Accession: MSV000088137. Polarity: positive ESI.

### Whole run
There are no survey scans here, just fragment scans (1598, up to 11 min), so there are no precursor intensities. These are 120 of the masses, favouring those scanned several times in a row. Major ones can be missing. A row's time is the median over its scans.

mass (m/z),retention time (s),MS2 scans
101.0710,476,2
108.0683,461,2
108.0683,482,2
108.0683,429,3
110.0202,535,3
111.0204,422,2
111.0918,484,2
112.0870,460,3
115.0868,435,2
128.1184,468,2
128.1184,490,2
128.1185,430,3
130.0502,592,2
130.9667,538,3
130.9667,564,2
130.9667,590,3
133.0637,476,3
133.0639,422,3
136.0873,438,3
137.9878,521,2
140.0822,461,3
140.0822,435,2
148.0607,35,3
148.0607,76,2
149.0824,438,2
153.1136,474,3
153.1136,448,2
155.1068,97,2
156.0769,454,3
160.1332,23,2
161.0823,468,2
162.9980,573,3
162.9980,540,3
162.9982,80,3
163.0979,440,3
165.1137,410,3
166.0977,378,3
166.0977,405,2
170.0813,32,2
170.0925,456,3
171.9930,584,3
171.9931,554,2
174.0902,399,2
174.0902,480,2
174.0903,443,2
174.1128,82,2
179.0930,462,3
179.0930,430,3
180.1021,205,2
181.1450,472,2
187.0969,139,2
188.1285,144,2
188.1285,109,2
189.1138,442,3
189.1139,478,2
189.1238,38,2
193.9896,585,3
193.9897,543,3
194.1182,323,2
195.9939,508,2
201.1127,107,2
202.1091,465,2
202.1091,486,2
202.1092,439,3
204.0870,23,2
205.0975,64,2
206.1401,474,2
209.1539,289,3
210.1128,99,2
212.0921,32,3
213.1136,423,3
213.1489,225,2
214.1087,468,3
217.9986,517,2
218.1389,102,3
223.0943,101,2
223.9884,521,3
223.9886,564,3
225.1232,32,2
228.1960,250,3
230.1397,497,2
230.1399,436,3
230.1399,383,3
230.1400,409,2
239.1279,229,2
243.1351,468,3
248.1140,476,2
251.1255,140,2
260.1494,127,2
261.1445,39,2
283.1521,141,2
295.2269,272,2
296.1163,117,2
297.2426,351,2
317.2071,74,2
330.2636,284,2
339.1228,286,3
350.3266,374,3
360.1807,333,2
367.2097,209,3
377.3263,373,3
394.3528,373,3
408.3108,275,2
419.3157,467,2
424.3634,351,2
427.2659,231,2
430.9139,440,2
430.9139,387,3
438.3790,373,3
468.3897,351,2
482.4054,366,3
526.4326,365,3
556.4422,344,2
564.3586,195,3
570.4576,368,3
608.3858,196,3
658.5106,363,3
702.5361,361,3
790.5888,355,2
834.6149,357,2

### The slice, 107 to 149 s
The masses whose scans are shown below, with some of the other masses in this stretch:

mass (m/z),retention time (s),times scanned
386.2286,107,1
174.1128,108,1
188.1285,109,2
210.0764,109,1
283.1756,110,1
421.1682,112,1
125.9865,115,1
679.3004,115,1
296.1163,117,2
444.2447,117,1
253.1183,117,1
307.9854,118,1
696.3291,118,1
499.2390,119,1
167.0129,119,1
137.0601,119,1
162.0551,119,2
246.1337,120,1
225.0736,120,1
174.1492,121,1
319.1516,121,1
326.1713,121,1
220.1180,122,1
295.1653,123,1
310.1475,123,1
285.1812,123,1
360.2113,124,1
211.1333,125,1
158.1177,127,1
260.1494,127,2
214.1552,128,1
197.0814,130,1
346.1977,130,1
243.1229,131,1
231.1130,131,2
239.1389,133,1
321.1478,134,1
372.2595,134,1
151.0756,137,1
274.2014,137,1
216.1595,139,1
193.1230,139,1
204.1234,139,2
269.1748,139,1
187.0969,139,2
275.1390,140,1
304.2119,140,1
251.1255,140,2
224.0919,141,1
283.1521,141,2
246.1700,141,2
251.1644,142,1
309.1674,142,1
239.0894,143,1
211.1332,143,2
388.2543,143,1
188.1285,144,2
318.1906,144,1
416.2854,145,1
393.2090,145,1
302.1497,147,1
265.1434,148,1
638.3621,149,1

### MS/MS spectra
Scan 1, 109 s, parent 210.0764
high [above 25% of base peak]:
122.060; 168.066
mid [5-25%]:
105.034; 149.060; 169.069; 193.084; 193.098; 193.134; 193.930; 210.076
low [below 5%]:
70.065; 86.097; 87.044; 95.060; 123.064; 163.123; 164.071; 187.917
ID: Ion C10H12NO4+, likely [M+H]+ of C10H11NO4; structure open.
Annotated peaks: 70.065 = C4H8N+ loss of C6H4O4; 87.044 = C4H7O2+ loss of C6H5NO2; 105.034 = C7H5O+ loss of C3H7NO3; 122.060 = C7H8NO+ loss of C3H4O3; 149.060 = C9H9O2+ loss of CH3NO2; 168.066 = C8H10NO3+ loss of C2H2O; 210.076 = C10H12NO4+ (precursor)

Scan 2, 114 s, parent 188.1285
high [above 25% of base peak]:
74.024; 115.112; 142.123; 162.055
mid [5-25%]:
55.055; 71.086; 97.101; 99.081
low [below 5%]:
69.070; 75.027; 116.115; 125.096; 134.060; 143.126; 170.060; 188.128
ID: Composition C9H18NO3+; not identified further. Likely class: Carboxylic acids and derivatives.
Annotated peaks: 55.055 = C4H7+ loss of C5H11NO3; 71.086 = C5H11+ loss of C4H7NO3; 74.024 = C2H4NO2+ loss of C7H14O; 97.101 = C7H13+ loss of C2H5NO3; 99.081 = C6H11O+ loss of C3H7NO2; 115.112 = C7H15O+ loss of C2H3NO2; 142.123 = C8H16NO+ loss of CH2O2; 188.128 = C9H18NO3+ (precursor)

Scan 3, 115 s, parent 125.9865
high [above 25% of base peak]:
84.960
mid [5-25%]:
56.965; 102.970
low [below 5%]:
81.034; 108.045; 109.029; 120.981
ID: Probably not a sample metabolite as such: calcium adduct ion, CaC3H4NO2+.

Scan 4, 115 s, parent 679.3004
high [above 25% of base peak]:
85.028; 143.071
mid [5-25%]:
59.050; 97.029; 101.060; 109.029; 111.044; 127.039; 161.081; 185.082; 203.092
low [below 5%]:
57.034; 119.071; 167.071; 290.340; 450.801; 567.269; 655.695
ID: Small ions: 161.081 C7H13O4+, 143.071 C7H11O3+, 127.039 C6H7O3+, 111.044 C6H7O2+, 109.029 C6H5O2+, 101.060 C5H9O2+, 97.029 C5H5O2+, 85.028 C4H5O2+, 59.050 C3H7O+.

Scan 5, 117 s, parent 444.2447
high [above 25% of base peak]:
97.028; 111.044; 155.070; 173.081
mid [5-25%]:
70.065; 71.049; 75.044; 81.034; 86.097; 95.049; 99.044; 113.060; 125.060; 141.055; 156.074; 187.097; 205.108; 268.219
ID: Ion C18H38NO11+, likely [M+NH4]+ of C18H34O11; structure open. Likely class: Organooxygen compounds.
Structure candidates for C18H34O11 [M+NH4]+, most likely first: COCC1OC(OC2C(COC)OC(O)C(OC)C2OC)C(OC)C(OC)C1O, p=27%; COCC1OC(OC2C(CO)OC(O)C(OC)C2OC)C(OC)C(OC)C1OC, p=6%; something else, p=67%
Annotated peaks: 71.049 = C4H7O+; 75.044 = C3H7O2+; 81.034 = C5H5O+; 95.049 = C6H7O+; 97.028 = C5H5O2+; 99.044 = C5H7O2+; 111.044 = C6H7O2+; 113.060 = C6H9O2+; 125.060 = C7H9O2+; 141.055 = C7H9O3+; 155.070 = C8H11O3+; 173.081 = C8H13O4+; 187.097 = C9H15O4+; 205.108 = C9H17O5+

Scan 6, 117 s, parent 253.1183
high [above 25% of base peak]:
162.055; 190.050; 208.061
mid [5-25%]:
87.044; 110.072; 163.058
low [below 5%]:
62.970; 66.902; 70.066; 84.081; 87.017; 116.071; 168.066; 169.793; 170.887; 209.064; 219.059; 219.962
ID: Ion C12H17N2O4+, likely [M+NH4]+ of C12H13NO4; structure open.
Annotated peaks: 84.081 = C5H10N+ loss of C7H7NO4; 87.044 = C4H7O2+ loss of C8H10N2O2; 162.055 = C9H8NO2+ loss of C3H9NO2; 168.066 = C8H10NO3+ loss of C4H7NO; 190.050 = C10H8NO3+; 208.061 = C10H10NO4+ loss of C2H7N

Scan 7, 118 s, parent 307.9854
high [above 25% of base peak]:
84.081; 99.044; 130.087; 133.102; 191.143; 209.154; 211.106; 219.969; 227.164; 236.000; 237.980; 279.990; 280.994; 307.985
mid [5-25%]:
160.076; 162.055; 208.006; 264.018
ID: Probably not a sample metabolite as such: iron adduct ion, FeC11H10NO6+. This scan alone may not settle the call.

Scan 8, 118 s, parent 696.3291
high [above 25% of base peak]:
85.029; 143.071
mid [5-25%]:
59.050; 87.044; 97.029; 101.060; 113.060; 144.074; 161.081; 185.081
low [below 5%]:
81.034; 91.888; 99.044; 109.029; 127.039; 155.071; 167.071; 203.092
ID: Best ion formula, uncertain: C27H54NO19+.
Annotated peaks: 59.050 = C3H7O+; 81.034 = C5H5O+; 85.029 = C4H5O2+; 87.044 = C4H7O2+; 97.029 = C5H5O2+; 99.044 = C5H7O2+; 101.060 = C5H9O2+; 113.060 = C6H9O2+; 127.039 = C6H7O3+; 143.071 = C7H11O3+; 161.081 = C7H13O4+; 185.081 = C9H13O4+; 203.092 = C9H15O5+

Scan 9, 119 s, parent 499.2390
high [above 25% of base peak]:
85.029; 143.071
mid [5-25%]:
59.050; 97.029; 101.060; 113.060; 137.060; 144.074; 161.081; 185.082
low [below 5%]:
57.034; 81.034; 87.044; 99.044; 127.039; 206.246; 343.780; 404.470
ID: Ion C21H39O13+, likely [M+H]+ of C21H38O13; structure open.
Annotated peaks: 59.050 = C3H7O+; 85.029 = C4H5O2+; 87.044 = C4H7O2+; 97.029 = C5H5O2+; 101.060 = C5H9O2+; 113.060 = C6H9O2+; 137.060 = C8H9O2+; 143.071 = C7H11O3+; 161.081 = C7H13O4+; 185.082 = C9H13O4+

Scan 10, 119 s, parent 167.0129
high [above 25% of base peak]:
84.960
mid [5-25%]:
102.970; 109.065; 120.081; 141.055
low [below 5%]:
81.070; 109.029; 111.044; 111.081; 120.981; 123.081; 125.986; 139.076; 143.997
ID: Probably not a sample metabolite as such: calcium adduct ion, CaC5H7N2O2+.

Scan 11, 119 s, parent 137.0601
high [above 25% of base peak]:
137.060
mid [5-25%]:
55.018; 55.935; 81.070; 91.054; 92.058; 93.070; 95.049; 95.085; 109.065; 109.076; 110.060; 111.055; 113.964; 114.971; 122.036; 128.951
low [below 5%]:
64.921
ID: Composition C8H9O2+; not identified further.

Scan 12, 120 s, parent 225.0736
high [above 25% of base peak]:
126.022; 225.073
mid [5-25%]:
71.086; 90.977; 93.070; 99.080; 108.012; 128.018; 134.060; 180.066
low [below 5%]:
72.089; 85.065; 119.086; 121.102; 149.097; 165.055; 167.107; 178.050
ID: Best ion formula, uncertain: C9H14NaO5+. This scan alone may not settle the call. Some main peaks are unassigned, so the spectrum may be mixed.

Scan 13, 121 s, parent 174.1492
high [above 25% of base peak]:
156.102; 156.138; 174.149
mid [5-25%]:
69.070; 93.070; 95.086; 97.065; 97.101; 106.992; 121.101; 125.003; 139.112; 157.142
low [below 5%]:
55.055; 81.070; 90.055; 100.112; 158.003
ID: Tentatively 9-aminononanoic acid, NCCCCCCCCC(=O)O (C9H19NO2, [M+H]+).
Structure candidates for C9H19NO2 [M+H]+, most likely first: 9-aminononanoic acid, NCCCCCCCCC(=O)O, p=65%; something else, p=35%
Annotated peaks: 69.070 = C5H9+ loss of C4H11NO2; 81.070 = C6H9+; 90.055 = C3H8NO2+ loss of C6H12; 93.070 = C7H9+; 95.086 = C7H11+; 97.065 = C6H9O+; 97.101 = C7H13+ loss of C2H7NO2; 100.112 = C6H14N+ loss of C3H6O2; 121.101 = C9H13+ loss of 2 H2O + NH3; 139.112 = C9H15O+ loss of H2O + NH3; 156.138 = C9H18NO+ loss of H2O; 174.149 = C9H20NO2+ (precursor)

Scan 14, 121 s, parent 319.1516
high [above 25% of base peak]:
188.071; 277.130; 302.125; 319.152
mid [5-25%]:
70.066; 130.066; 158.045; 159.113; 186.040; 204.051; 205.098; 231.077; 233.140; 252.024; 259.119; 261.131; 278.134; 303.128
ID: Best ion formula, uncertain: C14H19N6O3+. This scan alone may not settle the call.
Annotated peaks: 70.066 = C4H8N+; 130.066 = C9H8N+ loss of C5H11N5O3; 159.113 = C7H15N2O2+ loss of C7H4N4O; 188.071 = C11H10NO2+ loss of C3H9N5O; 205.098 = C11H13N2O2+ loss of C3H6N4O; 231.077 = C12H11N2O3+ loss of C2H8N4; 233.140 = C12H17N4O+ loss of C2H2N2O2; 259.119 = C13H15N4O2+ loss of CH4N2O; 277.130 = C13H17N4O3+ loss of CH2N2; 302.125 = C14H16N5O3+ loss of NH3; 319.152 = C14H19N6O3+ (precursor)

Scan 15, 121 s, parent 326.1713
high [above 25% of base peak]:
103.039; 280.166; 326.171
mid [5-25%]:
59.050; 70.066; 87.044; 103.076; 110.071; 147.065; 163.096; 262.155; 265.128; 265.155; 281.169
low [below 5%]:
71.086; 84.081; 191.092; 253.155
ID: Ion C15H24N3O5+, likely [M+H]+ of C15H23N3O5; structure open. This scan alone may not settle the call.
Annotated peaks: 59.050 = C3H7O+; 70.066 = C4H8N+; 71.086 = C5H11+; 84.081 = C5H10N+; 87.044 = C4H7O2+; 103.039 = C4H7O3+; 103.076 = C5H11O2+; 110.071 = C5H8N3+; 147.065 = C6H11O4+ loss of C9H13N3O; 163.096 = C7H15O4+ loss of C8H9N3O; 191.092 = C8H15O5+ loss of C7H9N3; 253.155 = C13H21N2O3+ loss of C2H3NO2; 262.155 = C14H20N3O2+ loss of CH2O2 + H2O; 265.155 = C14H21N2O3+ loss of CH3NO2; 280.166 = C14H22N3O3+ loss of CH2O2; 326.171 = C15H24N3O5+ (precursor)

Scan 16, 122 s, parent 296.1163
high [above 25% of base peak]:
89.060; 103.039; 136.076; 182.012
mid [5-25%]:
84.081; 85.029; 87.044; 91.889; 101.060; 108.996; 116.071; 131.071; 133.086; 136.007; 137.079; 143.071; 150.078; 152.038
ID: Ion C11H22NO6S+, likely [M+H]+ of C11H21NO6S; structure open. This scan alone may not settle the call.
Structure candidates for C11H21NO6S [M+H]+, most likely first: CCCCCC(=O)CC(NCCS(=O)(=O)O)C(=O)O (in silico), p=13%; something else, p=87%
Annotated peaks: 84.081 = C5H10N+; 85.029 = C4H5O2+; 87.044 = C4H7O2+; 89.060 = C4H9O2+; 101.060 = C5H9O2+ loss of C6H13NO4S; 103.039 = C4H7O3+ loss of C7H15NO3S; 108.996 = C2H5O3S+ loss of C9H17NO3; 116.071 = C5H10NO2+ loss of C6H12O4S; 131.071 = C6H11O3+ loss of C5H11NO3S; 133.086 = C6H13O3+ loss of C5H9NO3S; 136.007 = C3H6NO3S+ loss of C8H16O3; 136.076 = C8H10NO+; 143.071 = C7H11O3+ loss of C4H11NO3S; 152.038 = C4H10NO3S+ loss of C7H12O3; 182.012 = C4H8NO5S+ loss of C7H14O

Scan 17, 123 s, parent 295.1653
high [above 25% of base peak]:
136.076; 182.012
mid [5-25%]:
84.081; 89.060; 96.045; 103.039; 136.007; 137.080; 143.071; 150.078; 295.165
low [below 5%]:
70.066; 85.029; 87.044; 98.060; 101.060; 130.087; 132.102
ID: Likely H-Tyr-Leu-OH, CC(C)CC(NC(=O)C(N)Cc1ccc(O)cc1)C(=O)O or a close isomer (C15H22N2O4, [M+H]+). Likely class: Carboxylic acids and derivatives.
Annotated peaks: 84.081 = C5H10N+; 96.045 = C5H6NO+ loss of C10H17NO3; 101.060 = C5H9O2+ loss of C10H14N2O2; 103.039 = C4H7O3+ loss of C11H16N2O; 130.087 = C6H12NO2+ loss of C9H11NO2; 136.076 = C8H10NO+ loss of C7H13NO3; 143.071 = C7H11O3+ loss of C8H12N2O; 295.165 = C15H23N2O4+ (precursor)

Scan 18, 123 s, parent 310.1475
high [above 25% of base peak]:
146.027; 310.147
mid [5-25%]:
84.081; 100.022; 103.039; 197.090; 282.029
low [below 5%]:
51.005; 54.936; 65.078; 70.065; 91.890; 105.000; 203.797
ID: Best ion formula, uncertain: C16H24NO3S+.
Structure candidates for C16H23NO3S [M+H]+, most likely first: CCC(C)(C)c1ccc(OCC2NC(C(=O)O)CS2)cc1, p=13%; Cc1ccc(C(C)(C)C)c(OCC2NC(C(=O)O)CS2)c1, p=6%; something else, p=81%
Annotated peaks: 70.065 = C4H8N+; 84.081 = C5H10N+; 100.022 = C4H6NS+; 103.039 = C4H7O3+; 105.000 = C3H5O2S+; 146.027 = C5H8NO2S+ loss of C11H16O; 310.147 = C16H24NO3S+ (precursor)

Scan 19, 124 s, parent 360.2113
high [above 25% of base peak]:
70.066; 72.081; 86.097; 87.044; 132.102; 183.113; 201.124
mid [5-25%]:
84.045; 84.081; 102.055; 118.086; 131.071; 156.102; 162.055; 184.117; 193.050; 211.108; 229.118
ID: Ion C16H30N3O6+, likely [M+H]+ of C16H29N3O6; structure open.
Structure candidates for C16H29N3O6 [M+H]+, most likely first: Glu-Val-Leu, CC(C)CC(NC(=O)C(NC(=O)C(N)CCC(=O)O)C(C)C)C(=O)O, p=9%; Glu-Val-Ile, CCC(C)C(NC(=O)C(NC(=O)C(N)CCC(=O)O)C(C)C)C(=O)O, p=3%; something else, p=88%
Annotated peaks: 70.066 = C4H8N+; 72.081 = C4H10N+; 84.045 = C4H6NO+; 84.081 = C5H10N+; 86.097 = C5H12N+; 87.044 = C4H7O2+; 102.055 = C4H8NO2+; 118.086 = C5H12NO2+; 131.071 = C6H11O3+; 132.102 = C6H14NO2+; 156.102 = C8H14NO2+; 162.055 = C9H8NO2+; 183.113 = C9H15N2O2+ loss of C7H15NO4; 193.050 = C10H9O4+; 201.124 = C9H17N2O3+ loss of C7H13NO3; 211.108 = C10H15N2O3+ loss of C6H15NO3; 229.118 = C10H17N2O4+ loss of C6H13NO2

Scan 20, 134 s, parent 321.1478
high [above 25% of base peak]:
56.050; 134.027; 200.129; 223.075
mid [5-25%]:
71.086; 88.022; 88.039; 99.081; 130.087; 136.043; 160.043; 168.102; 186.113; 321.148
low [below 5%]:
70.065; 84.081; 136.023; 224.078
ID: C13H24N2O5S, [M+H]+: C(CSCC(N)C(=O)O)C(NC(=O)CCCCC)C(=O)O or an isomer (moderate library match).
Annotated peaks: 88.022 = C3H6NS+; 88.039 = C3H6NO2+; 99.081 = C6H11O+; 134.027 = C4H8NO2S+ loss of C9H17NO3; 136.043 = C4H10NO2S+ loss of C9H15NO3; 160.043 = C6H10NO2S+ loss of C7H15NO3; 168.102 = C9H14NO2+ loss of C4H11NO3S; 186.113 = C9H16NO3+ loss of C4H9NO2S; 200.129 = C10H18NO3+ loss of C3H7NO2S; 223.075 = C7H15N2O4S+ loss of C6H10O; 321.148 = C13H25N2O5S+ (precursor)

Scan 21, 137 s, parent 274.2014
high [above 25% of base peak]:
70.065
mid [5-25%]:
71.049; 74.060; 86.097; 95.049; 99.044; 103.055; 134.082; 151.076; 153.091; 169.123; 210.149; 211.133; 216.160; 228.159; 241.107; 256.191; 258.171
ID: Best ion formula, uncertain: C14H28NO4+.
Annotated peaks: 70.065 = C4H8N+; 71.049 = C4H7O+; 74.060 = C3H8NO+; 86.097 = C5H12N+ loss of C9H16O4; 95.049 = C6H7O+; 99.044 = C5H7O2+ loss of C9H21NO2; 103.055 = C8H7+; 134.082 = C5H12NO3+ loss of C9H16O; 169.123 = C10H17O2+ loss of C4H11NO2; 210.149 = C12H20NO2+; 211.133 = C12H19O3+; 216.160 = C11H22NO3+ loss of C3H6O; 228.159 = C12H22NO3+ loss of C2H6O; 256.191 = C14H26NO3+ loss of H2O; 258.171 = C13H24NO4+ loss of CH4

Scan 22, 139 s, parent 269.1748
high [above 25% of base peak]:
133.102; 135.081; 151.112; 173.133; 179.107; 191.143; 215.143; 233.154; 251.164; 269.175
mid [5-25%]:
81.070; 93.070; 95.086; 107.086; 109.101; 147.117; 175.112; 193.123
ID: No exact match. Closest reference: Dihydroartemisinin, CC1CCC2C(C)C(O)OC3OC4(C)CCC1C32OO4 ([M+H-H2O]+ 267.1591), shifted by +2.0157 (+H2). That gives C15H25O4+. The formula is firmer than the structure.
Annotated peaks: 81.070 = C6H9+ loss of C9H16O4; 93.070 = C7H9+ loss of C8H16O4; 95.086 = C7H11+ loss of C8H14O4; 107.086 = C8H11+ loss of C7H14O4; 109.101 = C8H13+ loss of C7H12O4; 133.102 = C10H13+ loss of C5H12O4; 135.081 = C9H11O+ loss of C6H14O3; 147.117 = C11H15+ loss of C4H10O4; 151.112 = C10H15O+ loss of C5H10O3; 173.133 = C13H17+; 175.112 = C12H15O+; 191.143 = C13H19O+ loss of C2H6O3; 193.123 = C12H17O2+ loss of C3H8O2; 215.143 = C15H19O+ loss of 3 H2O; 233.154 = C15H21O2+ loss of 2 H2O; 251.164 = C15H23O3+ loss of H2O; 269.175 = C15H25O4+ (precursor)

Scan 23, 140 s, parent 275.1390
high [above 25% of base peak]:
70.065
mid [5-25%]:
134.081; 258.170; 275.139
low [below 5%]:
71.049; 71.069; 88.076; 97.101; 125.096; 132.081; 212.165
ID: Ion C15H19N2O3+, likely [M+H]+ of C15H18N2O3; structure open. Likely class: Carboxylic acids and derivatives.
Structure candidates for C15H18N2O3 [M+H]+, most likely first: O=C(O)C1Cc2ccccc2CN1C(=O)C1CCCN1, p=32%; O=C(NC1(C(=O)O)Cc2ccccc2C1)C1CCCN1 (in silico), p=5%; O=C(O)C1c2ccccc2CCN1C(=O)C1CCCN1, p=4%; something else, p=59%
Annotated peaks: 70.065 = C4H8N+; 71.049 = C4H7O+; 134.081 = C5H12NO3+ loss of C10H7N; 275.139 = C15H19N2O3+ (precursor)

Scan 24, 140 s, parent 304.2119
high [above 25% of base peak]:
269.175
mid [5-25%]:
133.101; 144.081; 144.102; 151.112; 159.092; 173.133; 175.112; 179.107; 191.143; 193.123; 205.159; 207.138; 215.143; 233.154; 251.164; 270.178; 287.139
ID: Ion C15H30NO5+, likely [M+NH4]+ of C15H26O5; structure open.
Annotated peaks: 133.101 = C10H13+; 151.112 = C10H15O+; 173.133 = C13H17+; 175.112 = C12H15O+; 191.143 = C13H19O+; 193.123 = C12H17O2+; 205.159 = C14H21O+; 207.138 = C13H19O2+; 215.143 = C15H19O+; 233.154 = C15H21O2+; 251.164 = C15H23O3+ loss of 2 H2O + NH3; 269.175 = C15H25O4+ loss of H2O + NH3

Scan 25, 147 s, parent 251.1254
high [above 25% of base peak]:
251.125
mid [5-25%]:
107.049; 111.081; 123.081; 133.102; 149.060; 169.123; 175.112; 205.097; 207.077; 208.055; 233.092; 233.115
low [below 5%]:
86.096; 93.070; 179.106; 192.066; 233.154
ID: Precursor loses H2O to 233.115. Small ions: 123.081 C8H11O+, 111.081 C7H11O+, 93.070 C7H9+, 86.096 C5H12N+. Possible markers: 86.096 (leucine or isoleucine immonium).

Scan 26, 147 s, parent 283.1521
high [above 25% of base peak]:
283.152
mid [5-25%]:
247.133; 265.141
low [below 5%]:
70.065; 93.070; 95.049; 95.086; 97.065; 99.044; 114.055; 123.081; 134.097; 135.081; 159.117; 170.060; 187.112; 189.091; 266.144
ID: Precursor loses H2O to 265.141. Small ions: 159.117 C12H15+, 134.097 C9H12N+, 99.044 C5H7O2+, 97.065 C6H9O+, 95.086 C7H11+, 95.049 C6H7O+, 93.070 C7H9+, 70.065 C4H8N+. Possible markers: 70.065 (proline immonium).

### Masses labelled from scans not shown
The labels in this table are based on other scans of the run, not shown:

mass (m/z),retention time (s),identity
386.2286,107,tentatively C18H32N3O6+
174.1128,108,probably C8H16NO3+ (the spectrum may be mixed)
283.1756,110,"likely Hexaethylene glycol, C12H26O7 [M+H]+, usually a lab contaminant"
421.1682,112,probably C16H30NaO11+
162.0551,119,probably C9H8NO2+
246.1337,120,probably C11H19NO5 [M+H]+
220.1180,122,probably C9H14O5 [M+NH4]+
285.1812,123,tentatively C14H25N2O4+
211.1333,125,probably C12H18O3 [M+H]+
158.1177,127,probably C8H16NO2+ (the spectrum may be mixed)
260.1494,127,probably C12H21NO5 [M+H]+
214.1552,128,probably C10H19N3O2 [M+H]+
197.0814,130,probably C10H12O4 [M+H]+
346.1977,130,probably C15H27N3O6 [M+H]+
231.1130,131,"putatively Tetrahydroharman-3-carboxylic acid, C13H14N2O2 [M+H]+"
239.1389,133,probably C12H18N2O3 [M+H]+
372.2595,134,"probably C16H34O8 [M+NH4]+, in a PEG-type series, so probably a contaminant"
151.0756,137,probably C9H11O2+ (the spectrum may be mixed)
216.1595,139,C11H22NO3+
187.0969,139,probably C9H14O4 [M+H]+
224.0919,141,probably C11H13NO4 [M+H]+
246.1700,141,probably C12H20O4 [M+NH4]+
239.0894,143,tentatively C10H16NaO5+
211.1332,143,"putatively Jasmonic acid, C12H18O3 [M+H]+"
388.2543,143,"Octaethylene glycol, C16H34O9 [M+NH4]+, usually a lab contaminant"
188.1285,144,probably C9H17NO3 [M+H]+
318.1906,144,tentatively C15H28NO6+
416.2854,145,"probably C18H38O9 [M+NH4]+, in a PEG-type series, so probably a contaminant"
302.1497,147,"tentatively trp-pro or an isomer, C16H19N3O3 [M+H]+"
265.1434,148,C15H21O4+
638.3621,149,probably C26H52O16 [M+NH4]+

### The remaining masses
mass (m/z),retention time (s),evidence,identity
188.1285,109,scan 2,C9H18NO3+
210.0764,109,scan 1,probably C10H11NO4 [M+H]+
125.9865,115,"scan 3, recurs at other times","probably a calcium adduct ion (perhaps background, or a peak's tail)"
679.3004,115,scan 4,unknown
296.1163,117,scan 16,probably C11H21NO6S [M+H]+
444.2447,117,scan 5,probably C18H34O11 [M+NH4]+
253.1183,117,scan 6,probably C12H13NO4 [M+NH4]+
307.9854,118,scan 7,probably an iron adduct ion
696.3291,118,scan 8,tentatively C27H54NO19+
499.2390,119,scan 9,probably C21H38O13 [M+H]+
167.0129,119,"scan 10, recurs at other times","probably a calcium adduct ion (perhaps background, or a peak's tail)"
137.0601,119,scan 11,probably C8H9O2+
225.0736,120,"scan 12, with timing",probably [M+Na]+ of the molecule that gives 220.1180 (C9H14O5)
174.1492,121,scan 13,"tentatively 9-aminononanoic acid, C9H19NO2 [M+H]+"
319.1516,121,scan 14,tentatively C14H19N6O3+
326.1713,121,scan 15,probably C15H23N3O5 [M+H]+
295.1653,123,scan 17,"likely H-Tyr-Leu-OH or an isomer, C15H22N2O4 [M+H]+"
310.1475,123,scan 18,tentatively C16H24NO3S+
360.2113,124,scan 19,probably C16H29N3O6 [M+H]+
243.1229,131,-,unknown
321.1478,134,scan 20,"tentatively CCCCCC(=O)NC(CCSCC(N)C(=O)O)C(=O)O or an isomer, C13H24N2O5S [M+H]+"
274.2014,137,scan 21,tentatively C14H28NO4+
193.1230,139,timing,probably [M+H-H2O]+ of the molecule that gives 211.1332 (putatively Jasmonic acid)
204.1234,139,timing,probably [M+NH4]+ of the molecule that gives 187.0969 (C9H14O4)
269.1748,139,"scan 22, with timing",probably [M+H-H2O]+ of the molecule that gives 304.2119 (C15H26O5)
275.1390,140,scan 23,probably C15H18N2O3 [M+H]+
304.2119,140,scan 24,probably C15H26O5 [M+NH4]+
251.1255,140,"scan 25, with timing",probably [M+Na]+ of the molecule that gives 246.1700 (C12H20O4)
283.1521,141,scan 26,unknown
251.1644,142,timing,probably [M+H-2H2O]+ of the molecule that gives 304.2119 (C15H26O5)
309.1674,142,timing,probably [M+Na]+ of the molecule that gives 304.2119 (C15H26O5)
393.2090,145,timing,"probably [M+Na]+ of the molecule that gives 388.2543 (Octaethylene glycol), usually a lab contaminant"

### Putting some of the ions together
- At 122 s, 2 masses probably come from one molecule, C9H14O5: 220.1180 [M+NH4]+ and 225.0736 [M+Na]+.
- At 139 s, 2 masses probably come from one molecule, C9H14O4: 187.0969 [M+H]+ and 204.1234 [M+NH4]+.
- At 140 s, 4 masses probably come from one molecule, C15H26O5: 304.2119 [M+NH4]+, 309.1674 [M+Na]+, 269.1748 [M+H-H2O]+ and 251.1644 [M+H-2H2O]+.
- At 141 s, 2 masses probably come from one molecule, C12H20O4: 246.1700 [M+NH4]+ and 251.1255 [M+Na]+.
- At 143 s, 2 masses probably come from one molecule, putatively Jasmonic acid (C12H18O3): 211.1332 [M+H]+ and 193.1230 [M+H-H2O]+.
- At 143 s, 2 masses probably come from one molecule, Octaethylene glycol (C16H34O9), usually a lab contaminant: 388.2543 [M+NH4]+ and 393.2090 [M+Na]+.